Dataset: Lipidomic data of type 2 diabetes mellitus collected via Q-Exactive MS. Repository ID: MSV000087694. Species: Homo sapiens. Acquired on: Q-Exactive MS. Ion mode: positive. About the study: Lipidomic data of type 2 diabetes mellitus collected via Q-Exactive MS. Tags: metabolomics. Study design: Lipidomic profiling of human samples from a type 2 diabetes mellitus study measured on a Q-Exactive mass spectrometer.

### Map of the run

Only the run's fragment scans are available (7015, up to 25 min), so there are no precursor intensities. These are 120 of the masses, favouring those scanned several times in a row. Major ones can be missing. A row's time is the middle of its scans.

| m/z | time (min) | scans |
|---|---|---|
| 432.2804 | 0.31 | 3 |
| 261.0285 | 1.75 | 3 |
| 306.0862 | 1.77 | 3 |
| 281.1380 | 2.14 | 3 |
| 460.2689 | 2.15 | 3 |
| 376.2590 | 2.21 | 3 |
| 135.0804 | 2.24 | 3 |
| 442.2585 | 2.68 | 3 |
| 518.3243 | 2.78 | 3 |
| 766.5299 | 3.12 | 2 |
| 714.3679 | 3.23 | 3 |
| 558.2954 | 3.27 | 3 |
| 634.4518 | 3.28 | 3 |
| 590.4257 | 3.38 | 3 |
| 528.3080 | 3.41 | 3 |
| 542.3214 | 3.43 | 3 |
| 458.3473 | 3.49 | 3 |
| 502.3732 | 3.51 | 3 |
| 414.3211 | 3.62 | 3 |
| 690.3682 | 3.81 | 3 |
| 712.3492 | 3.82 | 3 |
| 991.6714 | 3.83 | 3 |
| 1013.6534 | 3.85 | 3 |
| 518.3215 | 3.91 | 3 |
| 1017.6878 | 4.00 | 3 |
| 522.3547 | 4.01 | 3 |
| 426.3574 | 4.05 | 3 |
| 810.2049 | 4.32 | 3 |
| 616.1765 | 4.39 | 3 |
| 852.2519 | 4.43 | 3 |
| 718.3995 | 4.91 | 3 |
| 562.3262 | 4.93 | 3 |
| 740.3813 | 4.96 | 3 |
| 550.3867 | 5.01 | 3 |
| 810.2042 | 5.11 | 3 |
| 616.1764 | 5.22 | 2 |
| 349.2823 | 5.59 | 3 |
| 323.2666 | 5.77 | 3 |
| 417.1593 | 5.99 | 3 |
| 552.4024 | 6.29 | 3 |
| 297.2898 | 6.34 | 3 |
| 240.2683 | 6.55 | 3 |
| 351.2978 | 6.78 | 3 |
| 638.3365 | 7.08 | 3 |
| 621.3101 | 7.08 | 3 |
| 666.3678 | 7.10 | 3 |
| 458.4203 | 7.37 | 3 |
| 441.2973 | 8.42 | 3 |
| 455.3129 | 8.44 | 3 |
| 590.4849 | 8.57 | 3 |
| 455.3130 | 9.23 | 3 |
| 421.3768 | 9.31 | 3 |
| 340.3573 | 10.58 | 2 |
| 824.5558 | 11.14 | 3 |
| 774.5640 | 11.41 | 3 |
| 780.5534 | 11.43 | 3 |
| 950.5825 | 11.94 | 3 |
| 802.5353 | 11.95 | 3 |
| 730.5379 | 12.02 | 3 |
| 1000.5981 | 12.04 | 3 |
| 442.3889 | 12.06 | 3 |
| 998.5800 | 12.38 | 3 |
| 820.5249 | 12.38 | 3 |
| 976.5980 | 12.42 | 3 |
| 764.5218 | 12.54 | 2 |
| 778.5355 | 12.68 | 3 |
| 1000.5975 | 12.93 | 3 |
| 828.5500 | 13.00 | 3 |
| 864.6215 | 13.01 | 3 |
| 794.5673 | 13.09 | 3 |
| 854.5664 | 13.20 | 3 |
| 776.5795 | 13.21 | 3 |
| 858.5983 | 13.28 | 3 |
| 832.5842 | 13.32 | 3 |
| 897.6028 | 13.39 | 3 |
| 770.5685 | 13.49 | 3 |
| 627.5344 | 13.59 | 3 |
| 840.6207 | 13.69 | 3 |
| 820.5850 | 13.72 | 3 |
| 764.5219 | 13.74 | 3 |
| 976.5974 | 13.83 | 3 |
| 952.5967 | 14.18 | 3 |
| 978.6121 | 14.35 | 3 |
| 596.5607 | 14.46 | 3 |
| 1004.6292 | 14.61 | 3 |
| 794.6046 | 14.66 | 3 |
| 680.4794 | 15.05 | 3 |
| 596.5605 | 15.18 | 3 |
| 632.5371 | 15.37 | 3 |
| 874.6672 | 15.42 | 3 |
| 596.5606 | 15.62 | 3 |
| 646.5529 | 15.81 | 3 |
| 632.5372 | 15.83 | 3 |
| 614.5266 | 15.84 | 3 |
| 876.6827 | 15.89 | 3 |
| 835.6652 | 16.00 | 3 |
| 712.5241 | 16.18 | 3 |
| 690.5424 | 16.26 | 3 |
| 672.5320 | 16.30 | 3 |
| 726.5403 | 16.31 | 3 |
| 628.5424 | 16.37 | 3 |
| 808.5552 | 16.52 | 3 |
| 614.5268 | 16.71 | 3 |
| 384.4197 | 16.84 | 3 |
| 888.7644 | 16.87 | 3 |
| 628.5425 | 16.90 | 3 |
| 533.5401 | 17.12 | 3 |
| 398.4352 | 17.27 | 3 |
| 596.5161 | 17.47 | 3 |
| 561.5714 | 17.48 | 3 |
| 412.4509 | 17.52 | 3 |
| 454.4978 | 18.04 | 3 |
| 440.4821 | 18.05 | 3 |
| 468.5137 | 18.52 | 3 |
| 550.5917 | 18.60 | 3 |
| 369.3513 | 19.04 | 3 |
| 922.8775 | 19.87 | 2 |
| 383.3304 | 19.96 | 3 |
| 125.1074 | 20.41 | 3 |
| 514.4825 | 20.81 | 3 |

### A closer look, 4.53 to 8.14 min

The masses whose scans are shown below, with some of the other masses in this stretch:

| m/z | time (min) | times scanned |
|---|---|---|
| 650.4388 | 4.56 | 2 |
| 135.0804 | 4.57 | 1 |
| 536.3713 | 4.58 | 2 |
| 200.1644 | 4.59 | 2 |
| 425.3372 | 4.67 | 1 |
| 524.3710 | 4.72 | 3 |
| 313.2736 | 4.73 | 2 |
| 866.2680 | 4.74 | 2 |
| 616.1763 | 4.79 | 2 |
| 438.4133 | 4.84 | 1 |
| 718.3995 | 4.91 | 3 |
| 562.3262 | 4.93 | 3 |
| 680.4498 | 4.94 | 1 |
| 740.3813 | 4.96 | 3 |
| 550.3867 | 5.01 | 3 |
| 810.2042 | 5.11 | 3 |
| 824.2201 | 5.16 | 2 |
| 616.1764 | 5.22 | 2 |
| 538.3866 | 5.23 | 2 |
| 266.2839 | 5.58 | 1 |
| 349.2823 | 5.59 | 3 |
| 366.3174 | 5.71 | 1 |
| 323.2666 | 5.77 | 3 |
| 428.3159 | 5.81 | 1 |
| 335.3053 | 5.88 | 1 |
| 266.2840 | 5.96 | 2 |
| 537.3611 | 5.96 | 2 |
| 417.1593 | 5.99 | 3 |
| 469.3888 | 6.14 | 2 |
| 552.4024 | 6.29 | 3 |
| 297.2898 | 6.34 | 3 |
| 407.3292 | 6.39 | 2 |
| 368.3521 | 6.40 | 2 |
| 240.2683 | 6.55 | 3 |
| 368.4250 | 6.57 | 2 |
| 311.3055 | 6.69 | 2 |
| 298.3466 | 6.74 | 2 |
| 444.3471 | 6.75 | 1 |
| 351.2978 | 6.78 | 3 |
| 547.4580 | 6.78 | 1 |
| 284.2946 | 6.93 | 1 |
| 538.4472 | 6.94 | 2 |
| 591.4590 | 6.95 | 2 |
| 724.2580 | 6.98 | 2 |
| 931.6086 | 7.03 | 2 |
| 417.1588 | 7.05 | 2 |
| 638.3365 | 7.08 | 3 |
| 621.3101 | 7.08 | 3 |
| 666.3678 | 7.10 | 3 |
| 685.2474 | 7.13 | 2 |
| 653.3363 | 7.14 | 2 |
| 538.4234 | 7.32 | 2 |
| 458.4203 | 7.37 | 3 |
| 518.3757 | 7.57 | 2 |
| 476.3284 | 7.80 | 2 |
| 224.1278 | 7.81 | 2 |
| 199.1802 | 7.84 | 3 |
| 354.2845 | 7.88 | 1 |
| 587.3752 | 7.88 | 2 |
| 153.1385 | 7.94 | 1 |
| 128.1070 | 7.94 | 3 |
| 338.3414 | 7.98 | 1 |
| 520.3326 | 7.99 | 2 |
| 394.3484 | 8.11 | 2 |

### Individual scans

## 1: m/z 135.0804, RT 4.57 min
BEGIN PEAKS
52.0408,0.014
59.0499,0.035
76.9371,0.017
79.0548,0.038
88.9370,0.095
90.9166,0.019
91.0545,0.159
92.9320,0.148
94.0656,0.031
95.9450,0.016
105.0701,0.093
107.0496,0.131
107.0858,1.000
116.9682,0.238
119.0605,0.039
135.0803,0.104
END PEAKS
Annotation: Ion formula probably C9H11O+. May be an in-source fragment. (p = 0.87).
Peak assignments: 135.0803 = C9H11O+ (precursor); 107.0858 = C8H11+; 107.0496 = C7H7O+; 105.0701 = C8H9+; 91.0545 = C7H7+

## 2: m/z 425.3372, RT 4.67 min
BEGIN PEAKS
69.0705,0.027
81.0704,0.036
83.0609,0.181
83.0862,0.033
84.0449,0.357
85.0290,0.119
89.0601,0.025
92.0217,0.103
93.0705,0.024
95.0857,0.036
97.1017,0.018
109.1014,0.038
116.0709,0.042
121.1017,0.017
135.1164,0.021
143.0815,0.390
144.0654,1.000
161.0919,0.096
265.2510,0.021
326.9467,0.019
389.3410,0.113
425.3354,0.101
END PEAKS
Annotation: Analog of FA 18:1 amide of glutamine; mass difference +14.0157, +CH2. Ion C24H45N2O4+, neutral C24H44N2O4. Suggests one more CH2 (methylated form or homolog). Treat the relationship as a lead only.
Peak assignments: 425.3354 = C24H45N2O4+ (precursor); 161.0919 = C6H13N2O3+; 144.0654 = C6H10NO3+; 143.0815 = C6H11N2O2+; 135.1164 = C10H15+; 121.1017 = C9H13+; 116.0709 = C5H10NO2+; 109.1014 = C8H13+; 97.1017 = C7H13+; 95.0857 = C7H11+; 93.0705 = C7H9+; 85.0290 = C4H5O2+; 84.0449 = C4H6NO+; 83.0862 = C6H11+; 83.0609 = C4H7N2+; 81.0704 = C6H9+; 69.0705 = C5H9+

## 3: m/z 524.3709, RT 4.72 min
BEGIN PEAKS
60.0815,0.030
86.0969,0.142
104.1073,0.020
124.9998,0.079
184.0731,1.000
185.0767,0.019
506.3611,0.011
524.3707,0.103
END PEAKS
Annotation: Composition C26H55NO7P+; not identified further. (p = 1.00).
Peak assignments: 524.3707 = C26H55NO7P+ (precursor); 184.0731 = C5H15NO4P+; 124.9998 = C2H6O4P+; 86.0969 = C5H12N+

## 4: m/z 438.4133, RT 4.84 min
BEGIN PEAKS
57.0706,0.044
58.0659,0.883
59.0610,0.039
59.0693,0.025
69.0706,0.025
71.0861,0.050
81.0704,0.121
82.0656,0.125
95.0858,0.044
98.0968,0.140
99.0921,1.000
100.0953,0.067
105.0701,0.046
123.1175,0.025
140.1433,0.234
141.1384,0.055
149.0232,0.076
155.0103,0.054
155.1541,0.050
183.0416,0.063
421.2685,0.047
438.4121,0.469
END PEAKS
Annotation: C27H53N2O2+; most likely C27H52N2O2 as [M+H]+. No structure assigned. The selected precursor is its M+1 isotope peak. (p = 0.74)

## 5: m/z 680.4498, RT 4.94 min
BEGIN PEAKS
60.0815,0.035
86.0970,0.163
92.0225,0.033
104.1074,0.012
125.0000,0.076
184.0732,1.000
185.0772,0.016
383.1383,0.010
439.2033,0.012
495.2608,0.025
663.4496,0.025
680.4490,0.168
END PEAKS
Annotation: Composition C34H67NO10P+; not identified further. (p = 0.99).
Peak assignments: 680.4490 = C34H67NO10P+ (precursor); 184.0732 = C5H15NO4P+; 125.0000 = C2H6O4P+; 86.0970 = C5H12N+

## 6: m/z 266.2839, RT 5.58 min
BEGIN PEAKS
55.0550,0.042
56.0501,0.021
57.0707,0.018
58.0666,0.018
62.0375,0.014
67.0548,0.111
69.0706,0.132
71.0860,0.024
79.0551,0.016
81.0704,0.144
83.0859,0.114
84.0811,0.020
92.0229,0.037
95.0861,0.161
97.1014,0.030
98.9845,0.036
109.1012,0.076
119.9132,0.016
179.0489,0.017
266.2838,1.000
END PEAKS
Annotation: Composition C18H36N+; not identified further. (p = 1.00).
Peak assignments: 266.2838 = C18H36N+ (precursor); 109.1012 = C8H13+; 97.1014 = C7H13+; 95.0861 = C7H11+; 84.0811 = C5H10N+; 83.0859 = C6H11+; 81.0704 = C6H9+; 79.0551 = C6H7+; 71.0860 = C5H11+; 69.0706 = C5H9+; 67.0548 = C5H7+; 57.0707 = C4H9+; 56.0501 = C3H6N+; 55.0550 = C4H7+

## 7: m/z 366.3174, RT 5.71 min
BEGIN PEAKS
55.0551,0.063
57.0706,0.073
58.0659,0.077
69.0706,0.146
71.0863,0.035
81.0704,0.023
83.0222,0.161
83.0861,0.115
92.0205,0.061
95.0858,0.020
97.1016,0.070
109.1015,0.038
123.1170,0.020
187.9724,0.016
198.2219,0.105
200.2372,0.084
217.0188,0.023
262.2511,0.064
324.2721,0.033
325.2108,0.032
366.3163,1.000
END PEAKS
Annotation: Neutral losses: C3H6 to 324.2721. Small ions: 123.1170 C9H15+, 109.1015 C8H13+, 97.1016 C7H13+, 95.0858 C7H11+, 83.0861 C6H11+, 81.0704 C6H9+, 71.0863 C5H11+, 69.0706 C5H9+, 58.0659 C3H8N+, 57.0706 C4H9+. No confident formula. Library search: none.

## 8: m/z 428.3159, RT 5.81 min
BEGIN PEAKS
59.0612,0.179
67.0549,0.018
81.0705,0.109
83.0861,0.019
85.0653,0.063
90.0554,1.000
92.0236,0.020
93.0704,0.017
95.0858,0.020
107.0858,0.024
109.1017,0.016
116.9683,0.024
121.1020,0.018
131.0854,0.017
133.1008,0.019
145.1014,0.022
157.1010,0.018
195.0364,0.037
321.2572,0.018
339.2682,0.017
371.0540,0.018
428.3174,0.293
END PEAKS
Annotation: Composition C27H42NO3+; not identified further. (p = 0.99).
Peak assignments: 428.3174 = C27H42NO3+ (precursor); 90.0554 = C3H8NO2+; 85.0653 = C5H9O+; 81.0705 = C6H9+
Candidates for C27H45NO5 [M+H-2H2O]+, with the chance of each: 0.12 Ala-HDCA, CC(NC(=O)CCC(C)C1CCC2C3CC(O)C4CC(O)CCC4(C)C3CCC12C)C(=O)O (in silico); 0.10 COC1CCC2(C)C(C1)CC(O)C1C2CCC2(C)C(C(C)CCC(=O)NCC(=O)O)CCC12; 0.04 COC1CC2CC(O)CCC2(C)C2CCC3(C)C(C(C)CCC(=O)NCC(=O)O)CCC3C12; 0.74 other

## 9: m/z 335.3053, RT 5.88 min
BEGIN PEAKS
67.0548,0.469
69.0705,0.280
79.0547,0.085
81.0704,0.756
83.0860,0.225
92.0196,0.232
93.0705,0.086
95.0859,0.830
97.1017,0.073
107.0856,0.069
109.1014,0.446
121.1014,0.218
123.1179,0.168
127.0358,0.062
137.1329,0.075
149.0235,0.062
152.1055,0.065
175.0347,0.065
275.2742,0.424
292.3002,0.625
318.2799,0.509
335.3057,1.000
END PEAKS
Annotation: C21H39N2O+; most likely C21H38N2O as [M+H]+. No structure assigned. (p = 0.85).
Peak assignments: 335.3057 = C21H39N2O+ (precursor); 318.2799 = C21H36NO+; 292.3002 = C20H38N+; 275.2742 = C20H35+; 137.1329 = C10H17+; 123.1179 = C9H15+; 121.1014 = C9H13+; 109.1014 = C8H13+; 107.0856 = C8H11+; 97.1017 = C7H13+; 95.0859 = C7H11+; 93.0705 = C7H9+; 83.0860 = C6H11+; 81.0704 = C6H9+; 79.0547 = C6H7+; 69.0705 = C5H9+; 67.0548 = C5H7+
Candidates for C21H38N2O [M+H]+, with the chance of each: 0.14 CCCCCC=CCC=CCC=CCCCCCCCNC(N)=O (in silico); 0.86 other

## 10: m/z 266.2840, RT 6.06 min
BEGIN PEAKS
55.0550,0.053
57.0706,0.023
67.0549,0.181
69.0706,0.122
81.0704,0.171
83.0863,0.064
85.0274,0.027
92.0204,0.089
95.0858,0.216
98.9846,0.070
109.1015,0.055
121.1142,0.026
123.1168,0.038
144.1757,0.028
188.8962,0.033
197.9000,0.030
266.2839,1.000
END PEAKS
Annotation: Composition C18H36N+; not identified further. (p = 1.00).
Peak assignments: 266.2839 = C18H36N+ (precursor); 144.1757 = C9H22N+; 123.1168 = C9H15+; 109.1015 = C8H13+; 95.0858 = C7H11+; 83.0863 = C6H11+; 81.0704 = C6H9+; 69.0706 = C5H9+; 67.0549 = C5H7+; 57.0706 = C4H9+; 55.0550 = C4H7+

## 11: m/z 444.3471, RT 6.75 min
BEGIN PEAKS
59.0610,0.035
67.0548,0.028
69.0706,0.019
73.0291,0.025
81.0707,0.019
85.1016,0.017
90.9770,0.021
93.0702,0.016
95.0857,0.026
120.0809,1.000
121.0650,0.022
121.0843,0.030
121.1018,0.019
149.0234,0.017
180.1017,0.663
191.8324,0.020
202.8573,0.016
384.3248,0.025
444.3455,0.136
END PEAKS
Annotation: C28H46NO3+; most likely C28H45NO3 as [M+H]+. No structure assigned. (p = 0.99). Class: Carboxylic acids and derivatives.
Peak assignments: 444.3455 = C28H46NO3+ (precursor); 180.1017 = C10H14NO2+; 120.0809 = C8H10N+
Candidates for C28H45NO3 [M+H]+, with the chance of each: 0.19 CCCCCCCCCCCCCCCC=CC(=O)NC(Cc1ccccc1)C(=O)OC (in silico); 0.81 other

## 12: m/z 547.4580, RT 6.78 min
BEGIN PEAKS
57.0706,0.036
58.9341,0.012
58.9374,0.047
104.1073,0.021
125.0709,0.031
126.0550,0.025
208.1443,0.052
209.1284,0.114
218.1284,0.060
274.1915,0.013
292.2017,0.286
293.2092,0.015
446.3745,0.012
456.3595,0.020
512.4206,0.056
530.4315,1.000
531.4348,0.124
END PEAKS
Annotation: Ion formula probably C32H59N4O3+. (p = 0.82).
Peak assignments: 530.4315 = C32H56N3O3+; 512.4206 = C32H54N3O2+; 292.2017 = C16H26N3O2+; 218.1284 = C12H16N3O+; 209.1284 = C11H17N2O2+; 208.1443 = C11H18N3O+

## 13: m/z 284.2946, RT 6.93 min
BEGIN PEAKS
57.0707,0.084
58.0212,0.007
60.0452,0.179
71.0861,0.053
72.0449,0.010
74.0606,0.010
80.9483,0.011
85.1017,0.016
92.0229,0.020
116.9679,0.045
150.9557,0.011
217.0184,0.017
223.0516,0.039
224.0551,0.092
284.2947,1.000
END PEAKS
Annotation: C18H38NO+; most likely C18H37NO as [M+H]+. No structure assigned. (p = 0.98).
Peak assignments: 284.2947 = C18H38NO+ (precursor); 85.1017 = C6H13+; 74.0606 = C3H8NO+; 72.0449 = C3H6NO+; 71.0861 = C5H11+; 60.0452 = C2H6NO+; 57.0707 = C4H9+
Candidates for C18H37NO [M+H]+, with the chance of each: 0.24 N-hexadecylacetamide, CCCCCCCCCCCCCCCCNC(C)=O; 0.76 other

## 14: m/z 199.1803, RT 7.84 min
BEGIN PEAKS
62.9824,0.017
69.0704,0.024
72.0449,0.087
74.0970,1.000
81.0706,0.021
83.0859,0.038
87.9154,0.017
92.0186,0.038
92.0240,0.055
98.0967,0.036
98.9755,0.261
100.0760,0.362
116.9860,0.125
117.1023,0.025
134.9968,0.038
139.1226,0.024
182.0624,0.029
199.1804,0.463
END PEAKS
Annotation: C11H23N2O+; most likely C11H22N2O as [M+H]+. No structure assigned. (p = 0.96).
Peak assignments: 199.1804 = C11H23N2O+ (precursor); 100.0760 = C5H10NO+; 74.0970 = C4H12N+; 72.0449 = C3H6NO+
Candidates for C11H22N2O [M+H]+, with the chance of each: 0.13 3-cyclohexyl-1,1-diethylurea, CCN(CC)C(=O)NC1CCCCC1; 0.87 other

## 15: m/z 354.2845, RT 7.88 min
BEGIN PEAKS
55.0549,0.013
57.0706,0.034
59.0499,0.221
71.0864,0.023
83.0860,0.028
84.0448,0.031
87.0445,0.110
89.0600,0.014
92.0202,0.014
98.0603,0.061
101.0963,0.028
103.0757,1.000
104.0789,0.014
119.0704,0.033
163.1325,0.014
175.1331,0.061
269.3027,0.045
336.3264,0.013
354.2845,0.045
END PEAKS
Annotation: C17H40NO6+; most likely C17H36O6 as [M+NH4]+. No structure assigned. (p = 0.94).
Peak assignments: 354.2845 = C17H40NO6+ (precursor); 175.1331 = C9H19O3+; 103.0757 = C5H11O2+; 87.0445 = C4H7O2+; 59.0499 = C3H7O+
Candidates for C17H36O6 [M+NH4]+, with the chance of each: 0.42 CCCCOCCOCCOCOCCOCCOCCCC; 0.58 other

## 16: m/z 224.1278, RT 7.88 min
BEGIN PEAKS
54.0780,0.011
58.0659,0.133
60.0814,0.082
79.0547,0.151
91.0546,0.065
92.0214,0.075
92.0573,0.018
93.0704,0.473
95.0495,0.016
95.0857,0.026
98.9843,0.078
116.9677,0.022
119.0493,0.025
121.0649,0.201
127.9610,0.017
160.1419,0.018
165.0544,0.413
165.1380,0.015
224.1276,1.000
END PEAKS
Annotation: Composition C12H18NO3+; not identified further. (p = 1.00).
Peak assignments: 224.1276 = C12H18NO3+ (precursor); 165.0544 = C9H9O3+; 121.0649 = C8H9O+; 119.0493 = C8H7O+; 95.0857 = C7H11+; 93.0704 = C7H9+; 91.0546 = C7H7+; 79.0547 = C6H7+; 60.0814 = C3H10N+; 58.0659 = C3H8N+
Candidates for C12H18NO3 [M]+, with the chance of each: 0.10 tyrosine betaine, C[N+](C)(C)C(Cc1ccc(O)cc1)C(=O)O; 0.05 C[N+](C)(C)CC(OC(=O)O)c1ccccc1 (in silico); 0.85 other

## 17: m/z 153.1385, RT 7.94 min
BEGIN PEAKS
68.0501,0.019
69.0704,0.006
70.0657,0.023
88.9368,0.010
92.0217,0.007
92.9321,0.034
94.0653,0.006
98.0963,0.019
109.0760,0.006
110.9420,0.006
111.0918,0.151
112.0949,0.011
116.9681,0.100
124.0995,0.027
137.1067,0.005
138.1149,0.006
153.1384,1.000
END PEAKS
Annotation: Composition C9H17N2+; not identified further. (p = 0.99).
Peak assignments: 153.1384 = C9H17N2+ (precursor); 111.0918 = C6H11N2+; 98.0963 = C6H12N+; 70.0657 = C4H8N+; 68.0501 = C4H6N+

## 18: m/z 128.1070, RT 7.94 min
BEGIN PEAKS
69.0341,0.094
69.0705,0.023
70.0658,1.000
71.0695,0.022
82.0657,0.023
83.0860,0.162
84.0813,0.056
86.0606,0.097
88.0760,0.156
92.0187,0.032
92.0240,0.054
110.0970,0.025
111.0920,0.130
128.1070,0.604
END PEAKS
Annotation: Composition C7H14NO+; not identified further. (p = 0.99).
Peak assignments: 128.1070 = C7H14NO+ (precursor); 88.0760 = C4H10NO+; 86.0606 = C4H8NO+; 84.0813 = C5H10N+; 83.0860 = C6H11+; 70.0658 = C4H8N+; 69.0341 = C4H5O+

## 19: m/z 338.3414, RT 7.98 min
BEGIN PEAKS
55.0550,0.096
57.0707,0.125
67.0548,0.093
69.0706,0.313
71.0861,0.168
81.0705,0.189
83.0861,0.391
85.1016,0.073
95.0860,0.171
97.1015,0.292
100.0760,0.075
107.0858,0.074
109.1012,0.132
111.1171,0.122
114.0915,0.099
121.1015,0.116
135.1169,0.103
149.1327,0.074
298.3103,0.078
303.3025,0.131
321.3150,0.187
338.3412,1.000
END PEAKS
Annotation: C22H43NO, seen as [M+H]+: FA 22:1 amide. The chain is known only by its carbons and double bonds.
Peak assignments: 338.3412 = C22H44NO+ (precursor); 321.3150 = C22H41O+; 149.1327 = C11H17+; 135.1169 = C10H15+; 121.1015 = C9H13+; 114.0915 = C6H12NO+; 111.1171 = C8H15+; 109.1012 = C8H13+; 107.0858 = C8H11+; 100.0760 = C5H10NO+; 97.1015 = C7H13+; 95.0860 = C7H11+; 85.1016 = C6H13+; 83.0861 = C6H11+; 81.0705 = C6H9+; 71.0861 = C5H11+; 69.0706 = C5H9+; 67.0548 = C5H7+; 57.0707 = C4H9+; 55.0550 = C4H7+

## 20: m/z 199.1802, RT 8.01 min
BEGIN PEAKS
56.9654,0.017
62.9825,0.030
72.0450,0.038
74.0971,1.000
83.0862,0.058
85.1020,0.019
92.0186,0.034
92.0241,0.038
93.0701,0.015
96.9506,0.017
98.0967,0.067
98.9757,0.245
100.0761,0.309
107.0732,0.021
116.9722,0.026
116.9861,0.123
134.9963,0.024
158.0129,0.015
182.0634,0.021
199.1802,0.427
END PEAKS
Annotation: C11H23N2O+; most likely C11H22N2O as [M+H]+. No structure assigned. (p = 0.96).
Peak assignments: 199.1802 = C11H23N2O+ (precursor); 100.0761 = C5H10NO+; 98.0967 = C6H12N+; 83.0862 = C6H11+; 74.0971 = C4H12N+
Candidates for C11H22N2O [M+H]+, with the chance of each: 0.13 3-cyclohexyl-1,1-diethylurea, CCN(CC)C(=O)NC1CCCCC1; 0.87 other

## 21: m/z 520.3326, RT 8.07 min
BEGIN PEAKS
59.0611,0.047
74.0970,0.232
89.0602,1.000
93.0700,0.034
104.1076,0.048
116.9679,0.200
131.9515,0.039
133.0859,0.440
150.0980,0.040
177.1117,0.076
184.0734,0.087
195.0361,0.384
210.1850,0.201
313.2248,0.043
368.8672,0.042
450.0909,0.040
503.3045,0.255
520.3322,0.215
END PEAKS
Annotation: Composition C22H50NO12+; not identified further. (p = 0.95).
Peak assignments: 520.3322 = C22H50NO12+ (precursor); 210.1850 = C13H24NO+; 177.1117 = C8H17O4+; 133.0859 = C6H13O3+; 89.0602 = C4H9O2+

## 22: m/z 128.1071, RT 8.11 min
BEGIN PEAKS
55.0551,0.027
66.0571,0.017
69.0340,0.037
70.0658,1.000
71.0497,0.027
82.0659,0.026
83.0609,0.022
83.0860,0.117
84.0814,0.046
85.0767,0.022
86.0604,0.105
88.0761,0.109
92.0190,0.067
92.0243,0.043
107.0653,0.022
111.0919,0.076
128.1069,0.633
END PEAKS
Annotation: Composition C7H14NO+; not identified further. (p = 0.99).
Peak assignments: 128.1069 = C7H14NO+ (precursor); 88.0761 = C4H10NO+; 86.0604 = C4H8NO+; 84.0814 = C5H10N+; 83.0860 = C6H11+; 70.0658 = C4H8N+

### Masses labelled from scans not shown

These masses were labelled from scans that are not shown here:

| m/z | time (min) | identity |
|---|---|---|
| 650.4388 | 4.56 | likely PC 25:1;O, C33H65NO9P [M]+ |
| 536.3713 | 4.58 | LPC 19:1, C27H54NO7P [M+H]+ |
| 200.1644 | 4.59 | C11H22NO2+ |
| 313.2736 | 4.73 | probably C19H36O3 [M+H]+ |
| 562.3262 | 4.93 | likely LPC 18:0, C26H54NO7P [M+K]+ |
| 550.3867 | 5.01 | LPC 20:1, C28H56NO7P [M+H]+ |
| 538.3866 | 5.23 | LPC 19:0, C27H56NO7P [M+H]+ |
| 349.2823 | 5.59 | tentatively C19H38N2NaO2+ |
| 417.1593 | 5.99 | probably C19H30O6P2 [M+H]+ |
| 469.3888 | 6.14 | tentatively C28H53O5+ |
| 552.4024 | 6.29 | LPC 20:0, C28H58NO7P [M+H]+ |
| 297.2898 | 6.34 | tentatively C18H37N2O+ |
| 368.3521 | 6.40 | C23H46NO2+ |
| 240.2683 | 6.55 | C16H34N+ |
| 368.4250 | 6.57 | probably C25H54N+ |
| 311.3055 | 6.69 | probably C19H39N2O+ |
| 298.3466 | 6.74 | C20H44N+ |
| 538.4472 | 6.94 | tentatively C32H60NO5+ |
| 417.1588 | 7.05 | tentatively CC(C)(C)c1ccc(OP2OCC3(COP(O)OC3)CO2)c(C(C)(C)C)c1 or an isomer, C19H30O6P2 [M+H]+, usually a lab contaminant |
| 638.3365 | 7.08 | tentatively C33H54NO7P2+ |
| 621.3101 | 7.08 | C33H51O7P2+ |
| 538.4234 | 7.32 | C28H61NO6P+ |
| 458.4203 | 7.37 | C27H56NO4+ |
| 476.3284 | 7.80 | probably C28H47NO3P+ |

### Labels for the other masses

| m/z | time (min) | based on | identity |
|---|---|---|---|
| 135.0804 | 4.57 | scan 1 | tentatively C9H11O+ |
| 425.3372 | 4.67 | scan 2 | C24H45N2O4+ |
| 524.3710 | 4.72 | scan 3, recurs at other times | C26H55NO7P+ (perhaps background, or a peak's tail) |
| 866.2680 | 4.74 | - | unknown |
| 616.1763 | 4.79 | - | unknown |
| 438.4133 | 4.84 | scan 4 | perhaps an isotope peak of C27H53N2O2+ |
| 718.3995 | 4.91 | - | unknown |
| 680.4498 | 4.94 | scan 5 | C34H67NO10P+ |
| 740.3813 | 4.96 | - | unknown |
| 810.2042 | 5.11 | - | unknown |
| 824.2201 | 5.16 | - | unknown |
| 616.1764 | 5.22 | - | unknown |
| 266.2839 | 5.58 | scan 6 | C18H36N+ |
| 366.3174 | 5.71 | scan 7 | unknown |
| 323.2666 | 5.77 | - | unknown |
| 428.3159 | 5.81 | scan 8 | C27H42NO3+ |
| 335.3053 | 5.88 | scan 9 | probably C21H38N2O [M+H]+ |
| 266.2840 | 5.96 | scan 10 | C18H36N+ |
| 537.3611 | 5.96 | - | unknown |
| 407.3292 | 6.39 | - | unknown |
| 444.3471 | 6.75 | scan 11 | probably C28H45NO3 [M+H]+ |
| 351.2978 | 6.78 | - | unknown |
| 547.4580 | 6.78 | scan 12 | tentatively C32H59N4O3+ |
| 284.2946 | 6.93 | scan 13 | probably C18H37NO [M+H]+ |
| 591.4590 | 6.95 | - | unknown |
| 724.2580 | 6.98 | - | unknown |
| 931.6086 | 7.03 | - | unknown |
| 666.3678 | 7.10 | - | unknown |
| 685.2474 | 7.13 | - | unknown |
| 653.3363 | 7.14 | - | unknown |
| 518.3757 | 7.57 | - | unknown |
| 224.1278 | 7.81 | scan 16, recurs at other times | C12H18NO3+ (perhaps background, or a peak's tail) |
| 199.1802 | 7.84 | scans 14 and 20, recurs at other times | probably C11H22N2O [M+H]+ (perhaps background, or a peak's tail) |
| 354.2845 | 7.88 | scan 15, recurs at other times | probably C17H36O6 [M+NH4]+ (perhaps background, or a peak's tail) |
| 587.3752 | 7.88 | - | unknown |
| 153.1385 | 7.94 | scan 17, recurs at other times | C9H17N2+ (perhaps background, or a peak's tail) |
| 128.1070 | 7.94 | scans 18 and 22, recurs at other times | C7H14NO+ (perhaps background, or a peak's tail) |
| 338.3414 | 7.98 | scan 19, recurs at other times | putatively FA 22:1 amide, C22H43NO [M+H]+, usually a lab contaminant (perhaps background, or a peak's tail) |
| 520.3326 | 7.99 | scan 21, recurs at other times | C22H50NO12+ (perhaps background, or a peak's tail) |
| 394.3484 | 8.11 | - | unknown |